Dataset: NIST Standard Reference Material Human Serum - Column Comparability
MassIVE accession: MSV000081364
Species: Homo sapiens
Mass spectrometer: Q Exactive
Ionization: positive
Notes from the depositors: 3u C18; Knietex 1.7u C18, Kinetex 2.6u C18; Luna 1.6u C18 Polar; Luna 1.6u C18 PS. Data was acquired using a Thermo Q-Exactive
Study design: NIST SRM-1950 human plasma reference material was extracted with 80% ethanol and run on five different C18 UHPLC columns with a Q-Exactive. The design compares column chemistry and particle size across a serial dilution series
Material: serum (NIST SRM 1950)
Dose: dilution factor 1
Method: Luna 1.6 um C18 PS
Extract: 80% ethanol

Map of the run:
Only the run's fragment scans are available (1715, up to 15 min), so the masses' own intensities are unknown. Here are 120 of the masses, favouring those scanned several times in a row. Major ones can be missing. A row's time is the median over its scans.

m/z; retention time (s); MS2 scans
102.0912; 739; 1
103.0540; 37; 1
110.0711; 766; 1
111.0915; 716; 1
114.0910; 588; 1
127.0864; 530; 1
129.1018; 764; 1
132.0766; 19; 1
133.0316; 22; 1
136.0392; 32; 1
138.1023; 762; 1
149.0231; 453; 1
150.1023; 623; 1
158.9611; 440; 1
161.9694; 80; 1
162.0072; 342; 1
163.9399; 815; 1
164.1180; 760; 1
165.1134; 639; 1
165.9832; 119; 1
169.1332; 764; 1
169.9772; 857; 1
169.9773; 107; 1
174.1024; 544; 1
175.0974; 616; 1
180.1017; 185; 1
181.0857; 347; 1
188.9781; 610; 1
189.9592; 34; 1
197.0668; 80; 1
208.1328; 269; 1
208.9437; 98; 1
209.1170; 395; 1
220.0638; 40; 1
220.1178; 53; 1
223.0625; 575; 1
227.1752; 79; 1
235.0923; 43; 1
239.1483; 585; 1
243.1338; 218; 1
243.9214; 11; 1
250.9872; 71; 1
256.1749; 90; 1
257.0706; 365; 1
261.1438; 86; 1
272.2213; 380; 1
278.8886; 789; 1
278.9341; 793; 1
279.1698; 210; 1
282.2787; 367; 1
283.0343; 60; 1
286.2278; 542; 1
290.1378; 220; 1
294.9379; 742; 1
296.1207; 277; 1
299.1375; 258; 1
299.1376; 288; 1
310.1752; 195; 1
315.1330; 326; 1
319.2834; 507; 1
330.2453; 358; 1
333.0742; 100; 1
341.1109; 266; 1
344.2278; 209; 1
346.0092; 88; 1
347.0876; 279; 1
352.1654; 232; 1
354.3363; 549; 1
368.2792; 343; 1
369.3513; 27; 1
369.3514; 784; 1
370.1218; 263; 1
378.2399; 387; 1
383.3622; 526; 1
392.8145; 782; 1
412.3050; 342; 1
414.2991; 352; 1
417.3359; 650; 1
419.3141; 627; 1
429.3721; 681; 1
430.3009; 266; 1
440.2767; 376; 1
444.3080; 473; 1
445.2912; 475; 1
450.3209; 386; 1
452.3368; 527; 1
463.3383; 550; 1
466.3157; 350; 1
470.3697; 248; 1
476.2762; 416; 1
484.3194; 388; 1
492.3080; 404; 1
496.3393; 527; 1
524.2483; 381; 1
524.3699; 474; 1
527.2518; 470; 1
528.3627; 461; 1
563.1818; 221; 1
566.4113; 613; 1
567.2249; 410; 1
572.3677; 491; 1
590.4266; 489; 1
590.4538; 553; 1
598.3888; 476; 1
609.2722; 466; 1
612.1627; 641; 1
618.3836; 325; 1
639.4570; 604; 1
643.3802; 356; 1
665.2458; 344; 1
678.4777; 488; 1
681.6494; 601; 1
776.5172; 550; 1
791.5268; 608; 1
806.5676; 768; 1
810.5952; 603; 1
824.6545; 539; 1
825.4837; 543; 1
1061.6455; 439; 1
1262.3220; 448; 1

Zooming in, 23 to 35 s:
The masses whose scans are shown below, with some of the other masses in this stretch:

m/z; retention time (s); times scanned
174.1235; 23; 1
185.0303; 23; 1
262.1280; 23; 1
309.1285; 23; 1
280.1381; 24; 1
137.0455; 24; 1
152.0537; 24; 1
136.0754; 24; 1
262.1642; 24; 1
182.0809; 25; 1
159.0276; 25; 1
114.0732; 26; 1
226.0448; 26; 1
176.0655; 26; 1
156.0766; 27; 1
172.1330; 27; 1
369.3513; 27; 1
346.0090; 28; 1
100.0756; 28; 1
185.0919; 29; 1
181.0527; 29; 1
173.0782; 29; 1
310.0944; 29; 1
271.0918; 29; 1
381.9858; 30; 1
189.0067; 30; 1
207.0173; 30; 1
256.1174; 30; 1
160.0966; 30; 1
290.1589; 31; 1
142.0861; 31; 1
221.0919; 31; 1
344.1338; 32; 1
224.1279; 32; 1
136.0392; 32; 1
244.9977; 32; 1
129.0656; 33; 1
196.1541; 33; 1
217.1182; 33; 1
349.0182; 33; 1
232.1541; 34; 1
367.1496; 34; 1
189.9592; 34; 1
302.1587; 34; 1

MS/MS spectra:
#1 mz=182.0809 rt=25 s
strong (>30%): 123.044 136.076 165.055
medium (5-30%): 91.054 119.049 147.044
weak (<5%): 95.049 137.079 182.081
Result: [M+H]+ of Tyrosine (C9H11NO3); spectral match. NC(Cc1ccc(O)cc1)C(=O)O.
Peak assignments:
- 91.054: C7H7+ (C2H5NO3 lost)
- 95.049: C6H7O+ (C3H5NO2 lost)
- 119.049: C8H7O+ (CH5NO2 lost)
- 123.044: C7H7O2+ (C2H5NO lost)
- 136.076: C8H10NO+ (CH2O2 lost)
- 147.044: C9H7O2+ (H2O + NH3 lost)
- 165.055: C9H9O3+ (NH3 lost)
- 182.081: C9H12NO3+ (precursor)

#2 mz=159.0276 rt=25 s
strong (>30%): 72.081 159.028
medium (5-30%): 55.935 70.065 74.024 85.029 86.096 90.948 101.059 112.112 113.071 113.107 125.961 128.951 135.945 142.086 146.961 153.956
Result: Reads as inorganic or metal-containing ion. This scan alone may not settle the call. Estimated probability 0.78.

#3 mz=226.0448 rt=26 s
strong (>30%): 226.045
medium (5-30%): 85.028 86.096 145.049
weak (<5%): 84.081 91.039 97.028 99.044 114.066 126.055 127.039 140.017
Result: Appears at about the same time as scan 1, and the two masses fit one molecule, C9H11NO3, as [M+H]+ there and [M+2Na-H]+ here. Going by this scan only: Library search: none. No confident formula. Fragments with one fitting formula: 127.039 C6H7O3+, 126.055 C6H8NO2+, 114.066 C4H8N3O+, 97.028 C5H5O2+, 91.039 C3H7O3+, 85.028 C4H5O2+.

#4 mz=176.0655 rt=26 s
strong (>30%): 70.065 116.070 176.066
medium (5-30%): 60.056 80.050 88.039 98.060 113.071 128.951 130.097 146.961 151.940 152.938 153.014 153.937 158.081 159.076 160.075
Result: Best ion formula, uncertain: C5H10N3O4+. This spectrum alone may not be enough to confirm it.

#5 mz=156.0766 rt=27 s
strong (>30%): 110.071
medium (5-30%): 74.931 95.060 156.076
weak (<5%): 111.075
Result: [M+H]+ of C6H9N3O2, probably histidine, NC(Cc1c[nH]cn1)C(=O)O. Estimated probability 0.89. Likely class: Carboxylic acids and derivatives.
Peak assignments:
- 95.060: C5H7N2+ (CH3NO2 lost)
- 110.071: C5H8N3+ histidine immonium
- 156.076: C6H10N3O2+ (precursor)
Possible structures for C6H9N3O2 [M+H]+ (probability):
- histidine, NC(Cc1c[nH]cn1)C(=O)O (89%)
- none of these (11%)

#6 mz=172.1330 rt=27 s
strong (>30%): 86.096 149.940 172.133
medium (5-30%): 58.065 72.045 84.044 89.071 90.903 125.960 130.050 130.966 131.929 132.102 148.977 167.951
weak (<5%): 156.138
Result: C9H18NO2+; most likely C9H17NO2 as [M+H]+. No structure assigned. Estimated probability 0.92.
Peak assignments:
- 58.065: C3H8N+
- 72.045: C3H6NO+
- 84.044: C4H6NO+ (C5H12O lost)
- 86.096: C5H12N+ (C4H6O2 lost)
- 132.102: C6H14NO2+ (C3H4 lost)
- 172.133: C9H18NO2+ (precursor)

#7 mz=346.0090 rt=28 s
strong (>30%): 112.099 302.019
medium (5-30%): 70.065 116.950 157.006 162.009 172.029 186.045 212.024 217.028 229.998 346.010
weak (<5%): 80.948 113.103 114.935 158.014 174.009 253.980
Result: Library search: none. No confident formula. Mass differences fit CO2 to 302.019. Fragments with one fitting formula: 70.065 C4H8N+.

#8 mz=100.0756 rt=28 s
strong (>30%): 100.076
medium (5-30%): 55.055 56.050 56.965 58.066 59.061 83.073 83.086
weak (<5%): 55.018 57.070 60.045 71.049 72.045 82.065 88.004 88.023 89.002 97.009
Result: Composition C5H10NO+; not identified further. Estimated probability 0.96.
Peak assignments:
- 55.018: C3H3O+ (C2H7N lost)
- 55.055: C4H7+ (CH3NO lost)
- 56.050: C3H6N+ (C2H4O lost)
- 57.070: C4H9+ (HNCO lost)
- 58.066: C3H8N+ (C2H2O lost)
- 60.045: C2H6NO+ (C3H4 lost)
- 71.049: C4H7O+ (CH3N lost)
- 72.045: C3H6NO+ (C2H4 lost)
- 82.065: C5H8N+ (H2O lost)
- 100.076: C5H10NO+ (precursor)

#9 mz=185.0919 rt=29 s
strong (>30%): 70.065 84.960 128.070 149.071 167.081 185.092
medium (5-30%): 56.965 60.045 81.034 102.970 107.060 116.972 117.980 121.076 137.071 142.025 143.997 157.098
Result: C8H13N2O3+; most likely C8H12N2O3 as [M+H]+. No structure assigned. Estimated probability 0.71.
Peak assignments:
- 60.045: C2H6NO+
- 70.065: C4H8N+
- 81.034: C5H5O+
- 107.060: C6H7N2+ (C2H6O3 lost)
- 121.076: C7H9N2+ (CH2O2 + H2O lost)
- 128.070: C6H10NO2+ (C2H3NO lost)
- 137.071: C7H9N2O+ (CH4O2 lost)
- 149.071: C8H9N2O+ (2 H2O lost)
- 157.098: C7H13N2O2+ (CO lost)
- 167.081: C8H11N2O2+ (H2O lost)
- 185.092: C8H13N2O3+ (precursor)
Possible structures for C8H12N2O3 [M+H]+ (probability):
- 3-[3-(hydroxymethyl)pyrazin-2-yl]propane-1,2-diol, OCc1nccnc1CC(O)CO (4%)
- O=C1NC(CO)C(=O)N2CCCC12 (4%)
- CC1(O)NC(=O)C2CCCN2C1=O (3%)
- none of these (89%)

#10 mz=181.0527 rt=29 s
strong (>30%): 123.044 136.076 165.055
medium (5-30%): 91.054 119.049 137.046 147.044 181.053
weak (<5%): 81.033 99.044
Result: Best ion formula, uncertain: C6H13O4S+. This spectrum alone may not be enough to confirm it. Much of the strong signal is not assigned to this ion.

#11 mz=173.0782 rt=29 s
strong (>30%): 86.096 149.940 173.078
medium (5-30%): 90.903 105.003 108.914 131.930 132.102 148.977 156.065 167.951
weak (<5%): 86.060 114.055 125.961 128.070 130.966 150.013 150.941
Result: Reads as inorganic or metal-containing ion. This scan alone may not settle the call. Estimated probability 0.78.

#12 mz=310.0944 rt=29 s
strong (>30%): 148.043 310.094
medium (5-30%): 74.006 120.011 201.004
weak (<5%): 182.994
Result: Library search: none. Ranked ion formulas (unconfirmed): C11H20NO7S+ 0.17. Mass differences fit C6H10O5 to 148.043.

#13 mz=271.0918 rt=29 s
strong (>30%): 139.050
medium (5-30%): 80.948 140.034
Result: C11H15N2O6+; most likely C11H14N2O6 as [M+H]+. No structure assigned. Estimated probability 0.92.
Peak assignments:
- 139.050: C6H7N2O2+
- 140.034: C6H6NO3+
Possible structures for C11H14N2O6 [M+H]+ (probability):
- 1 Beta-ribofuranosylpyridin-4-one 3-carboxamide, NC(=O)c1cn(C2OC(CO)C(O)C2O)ccc1=O (9%)
- NC(=O)c1cccn(C2OC(CO)C(O)C2O)c1=O (7%)
- none of these (84%)

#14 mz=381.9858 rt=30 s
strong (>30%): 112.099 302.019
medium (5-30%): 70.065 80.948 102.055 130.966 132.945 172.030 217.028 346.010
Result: Probably not a sample metabolite as such: iron adduct ion, FeC13H12NO9+. Estimated probability 0.57.

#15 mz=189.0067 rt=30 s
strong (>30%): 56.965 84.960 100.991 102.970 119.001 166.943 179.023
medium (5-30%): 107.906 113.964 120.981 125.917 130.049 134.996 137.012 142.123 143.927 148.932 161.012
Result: Probably not a sample metabolite as such: calcium adduct ion, CaC5H9O5+. Estimated probability 0.54.

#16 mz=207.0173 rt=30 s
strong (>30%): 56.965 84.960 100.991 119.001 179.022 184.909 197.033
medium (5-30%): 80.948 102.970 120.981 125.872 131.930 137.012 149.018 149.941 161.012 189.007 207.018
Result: Probably not a sample metabolite as such: calcium adduct ion, CaC5H11O6+. This scan alone may not settle the call. Estimated probability 0.83.

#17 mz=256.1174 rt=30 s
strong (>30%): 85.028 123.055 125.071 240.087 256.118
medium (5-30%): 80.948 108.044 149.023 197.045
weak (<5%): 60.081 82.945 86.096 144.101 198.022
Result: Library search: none. No confident formula. Mass differences fit C3H9N to 197.045. Fragments with one fitting formula: 125.071 C6H9N2O+, 123.055 C6H7N2O+, 108.044 C6H6NO+, 85.028 C4H5O2+.

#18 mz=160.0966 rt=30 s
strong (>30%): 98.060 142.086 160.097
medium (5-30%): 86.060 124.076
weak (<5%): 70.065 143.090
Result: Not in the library, but it fragments like N-methyldeoxynojirimycin (CN1CC(O)C(O)C(O)C1CO) offset by -18.0106 = -H2O. Ion formula C7H14NO3+. Treat the relationship as a lead only.
Peak assignments:
- 70.065: C4H8N+ (C3H6O3 lost)
- 86.060: C4H8NO+ (C3H6O2 lost)
- 98.060: C5H8NO+ (C2H6O2 lost)
- 124.076: C7H10NO+ (2 H2O lost)
- 142.086: C7H12NO2+ (H2O lost)
- 160.097: C7H14NO3+ (precursor)

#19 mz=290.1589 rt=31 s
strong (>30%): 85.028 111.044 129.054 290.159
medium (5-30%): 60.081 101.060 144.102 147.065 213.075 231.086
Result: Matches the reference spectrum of CAR 6:1;O2: C13H23NO6, ion [M+H]+. Compound class: acylcarnitine.
Peak assignments:
- 60.081: C3H10N+
- 85.028: C4H5O2+
- 101.060: C5H9O2+
- 111.044: C6H7O2+
- 129.054: C6H9O3+
- 144.102: C7H14NO2+
- 213.075: C10H13O5+
- 231.086: C10H15O6+ (C3H9N lost)
- 290.159: C13H24NO6+ (precursor)

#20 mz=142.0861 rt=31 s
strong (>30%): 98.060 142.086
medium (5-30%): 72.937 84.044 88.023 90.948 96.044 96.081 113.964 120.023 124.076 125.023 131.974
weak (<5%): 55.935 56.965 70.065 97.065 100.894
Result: Best ion formula, uncertain: C7H12NO2+. Estimated probability 0.78.
Peak assignments:
- 70.065: C4H8N+ (C3H4O2 lost)
- 84.044: C4H6NO+ (C3H6O lost)
- 96.044: C5H6NO+ (C2H6O lost)
- 96.081: C6H10N+ (CH2O2 lost)
- 97.065: C6H9O+ (CH3NO lost)
- 98.060: C5H8NO+ (C2H4O lost)
- 124.076: C7H10NO+ (H2O lost)
- 142.086: C7H12NO2+ (precursor)

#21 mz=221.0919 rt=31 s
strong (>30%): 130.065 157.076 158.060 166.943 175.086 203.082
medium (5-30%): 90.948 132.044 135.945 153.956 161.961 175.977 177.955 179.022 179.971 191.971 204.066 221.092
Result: C11H13N2O3+; most likely C11H12N2O3 as [M+H]+. No structure assigned. Estimated probability 0.72.
Peak assignments:
- 130.065: C9H8N+ (C2H5NO3 lost)
- 132.044: C8H6NO+ (C3H7NO2 lost)
- 157.076: C10H9N2+ (CH2O2 + H2O lost)
- 158.060: C10H8NO+ (CH5NO2 lost)
- 175.086: C10H11N2O+ (CH2O2 lost)
- 203.082: C11H11N2O2+ (H2O lost)
- 204.066: C11H10NO3+ (NH3 lost)
- 221.092: C11H13N2O3+ (precursor)
Possible structures for C11H12N2O3 [M+H]+ (probability):
- Oxindolylalanine, NC(CC1C(=O)Nc2ccccc21)C(=O)O (7%)
- 2-hydroxy-tryptophan, NC(Cc1c(O)[nH]c2ccccc12)C(=O)O (6%)
- 2-amino-3-(5-oxo-2,3-dihydroindol-3-yl)propanoic acid, NC(CC1CN=C2C=CC(=O)C=C21)C(=O)O (4%)
- none of these (83%)

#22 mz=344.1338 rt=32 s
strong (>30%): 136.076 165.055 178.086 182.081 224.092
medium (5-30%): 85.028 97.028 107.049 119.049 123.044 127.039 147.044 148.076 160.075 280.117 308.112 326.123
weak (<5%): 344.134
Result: Composition C15H22NO8+; not identified further. Estimated probability 1.00. Likely class: Carboxylic acids and derivatives.
Peak assignments:
- 85.028: C4H5O2+
- 97.028: C5H5O2+
- 107.049: C7H7O+
- 119.049: C8H7O+
- 123.044: C7H7O2+
- 127.039: C6H7O3+
- 136.076: C8H10NO+
- 147.044: C9H7O2+
- 148.076: C9H10NO+
- 160.075: C10H10NO+
- 165.055: C9H9O3+
- 178.086: C10H12NO2+
- 182.081: C9H12NO3+
- 224.092: C11H14NO4+
- 280.117: C14H18NO5+ (CH2O2 + H2O lost)
- 308.112: C15H18NO6+ (2 H2O lost)
- 326.123: C15H20NO7+ (H2O lost)
- 344.134: C15H22NO8+ (precursor)

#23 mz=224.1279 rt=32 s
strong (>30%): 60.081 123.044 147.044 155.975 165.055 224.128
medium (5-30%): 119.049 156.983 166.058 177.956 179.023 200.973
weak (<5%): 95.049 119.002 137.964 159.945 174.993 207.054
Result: [M]+ of C12H18NO3, probably tyrosine betaine, C[N+](C)(C)C(Cc1ccc(O)cc1)C(=O)O. Estimated probability 0.72. Likely class: Carboxylic acids and derivatives.
Peak assignments:
- 60.081: C3H10N+ protonated trimethylamine
- 95.049: C6H7O+ from *c1ccc(O)cc1
- 119.049: C8H7O+
- 123.044: C7H7O2+
- 147.044: C9H7O2+
- 165.055: C9H9O3+ from *C(Cc1ccc(O)cc1)C(=O)O
- 224.128: C12H18NO3+ (precursor)
Possible structures for C12H18NO3 [M]+ (probability):
- tyrosine betaine, C[N+](C)(C)C(Cc1ccc(O)cc1)C(=O)O (72%)
- none of these (28%)

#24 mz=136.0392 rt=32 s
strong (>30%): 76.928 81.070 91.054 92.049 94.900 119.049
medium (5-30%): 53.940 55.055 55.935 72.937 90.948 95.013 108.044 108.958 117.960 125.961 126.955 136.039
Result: Best ion formula, uncertain: C7H6NO2+.

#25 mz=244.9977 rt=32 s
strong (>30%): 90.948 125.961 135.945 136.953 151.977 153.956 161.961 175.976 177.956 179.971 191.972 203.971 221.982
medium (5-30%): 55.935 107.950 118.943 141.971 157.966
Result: Reads as inorganic or metal-containing ion. Estimated probability 0.80.

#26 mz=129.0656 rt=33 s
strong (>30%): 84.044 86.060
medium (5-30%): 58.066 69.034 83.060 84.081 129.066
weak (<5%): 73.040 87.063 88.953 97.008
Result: C5H8N2O2, [M+H]+: 5,6-dihydro thymine or an isomer (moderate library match). CC1CNC(=O)NC1=O. Belongs to Diazines.
Peak assignments:
- 58.066: C3H8N+ (C2HNO2 lost)
- 69.034: C4H5O+ (CH4N2O lost)
- 73.040: C2H5N2O+ (C3H4O lost)
- 84.044: C4H6NO+ (CH3NO lost)
- 86.060: C4H8NO+ (HNCO lost)
- 129.066: C5H9N2O2+ (precursor)

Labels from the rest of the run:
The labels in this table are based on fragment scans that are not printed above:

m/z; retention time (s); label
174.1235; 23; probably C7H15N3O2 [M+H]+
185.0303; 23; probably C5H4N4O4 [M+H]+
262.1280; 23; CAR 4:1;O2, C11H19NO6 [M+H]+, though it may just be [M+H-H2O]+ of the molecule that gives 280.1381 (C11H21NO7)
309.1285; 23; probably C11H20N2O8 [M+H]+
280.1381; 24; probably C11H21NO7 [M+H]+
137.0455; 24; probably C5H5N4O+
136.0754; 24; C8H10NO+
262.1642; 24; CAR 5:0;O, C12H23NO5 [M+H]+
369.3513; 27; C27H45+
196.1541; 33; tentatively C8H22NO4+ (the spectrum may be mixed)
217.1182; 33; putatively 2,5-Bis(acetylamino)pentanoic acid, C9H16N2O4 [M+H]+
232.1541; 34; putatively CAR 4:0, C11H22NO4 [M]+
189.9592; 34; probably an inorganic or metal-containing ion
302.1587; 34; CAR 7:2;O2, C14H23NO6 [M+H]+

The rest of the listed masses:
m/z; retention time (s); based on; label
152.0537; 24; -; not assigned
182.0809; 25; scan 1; putatively Tyrosine, C9H11NO3 [M+H]+
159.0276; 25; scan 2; probably an inorganic or metal-containing ion
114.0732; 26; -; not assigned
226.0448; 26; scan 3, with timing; probably [M+2Na-H]+ of the molecule that gives 182.0809 (putatively Tyrosine)
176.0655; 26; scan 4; tentatively C5H10N3O4+
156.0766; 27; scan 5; likely histidine, C6H9N3O2 [M+H]+
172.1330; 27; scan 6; probably C9H17NO2 [M+H]+
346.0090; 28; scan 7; not assigned
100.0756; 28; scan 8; C5H10NO+
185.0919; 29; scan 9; probably C8H12N2O3 [M+H]+
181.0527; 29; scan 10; tentatively C6H13O4S+ (the spectrum may be mixed)
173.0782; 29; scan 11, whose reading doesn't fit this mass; not assigned
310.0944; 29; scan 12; not assigned
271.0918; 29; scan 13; probably C11H14N2O6 [M+H]+
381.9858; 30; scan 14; probably an iron adduct ion
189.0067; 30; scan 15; probably a calcium adduct ion
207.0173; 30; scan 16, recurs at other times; probably a calcium adduct ion (perhaps background, or a peak's tail)
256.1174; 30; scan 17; not assigned
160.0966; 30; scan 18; C7H14NO3+
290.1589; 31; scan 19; putatively CAR 6:1;O2, C13H23NO6 [M+H]+
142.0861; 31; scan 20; tentatively C7H12NO2+
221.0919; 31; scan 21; probably C11H12N2O3 [M+H]+
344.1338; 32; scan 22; C15H22NO8+
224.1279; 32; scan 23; likely tyrosine betaine, C12H18NO3 [M]+
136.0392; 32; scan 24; tentatively C7H6NO2+
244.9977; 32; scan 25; probably an inorganic or metal-containing ion
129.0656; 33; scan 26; tentatively 5,6-dihydro thymine or an isomer, C5H8N2O2 [M+H]+
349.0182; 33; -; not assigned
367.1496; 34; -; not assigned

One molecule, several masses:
- At 25 s, 2 masses probably come from one molecule, putatively Tyrosine (C9H11NO3): 182.0809 [M+H]+ and 226.0448 [M+2Na-H]+.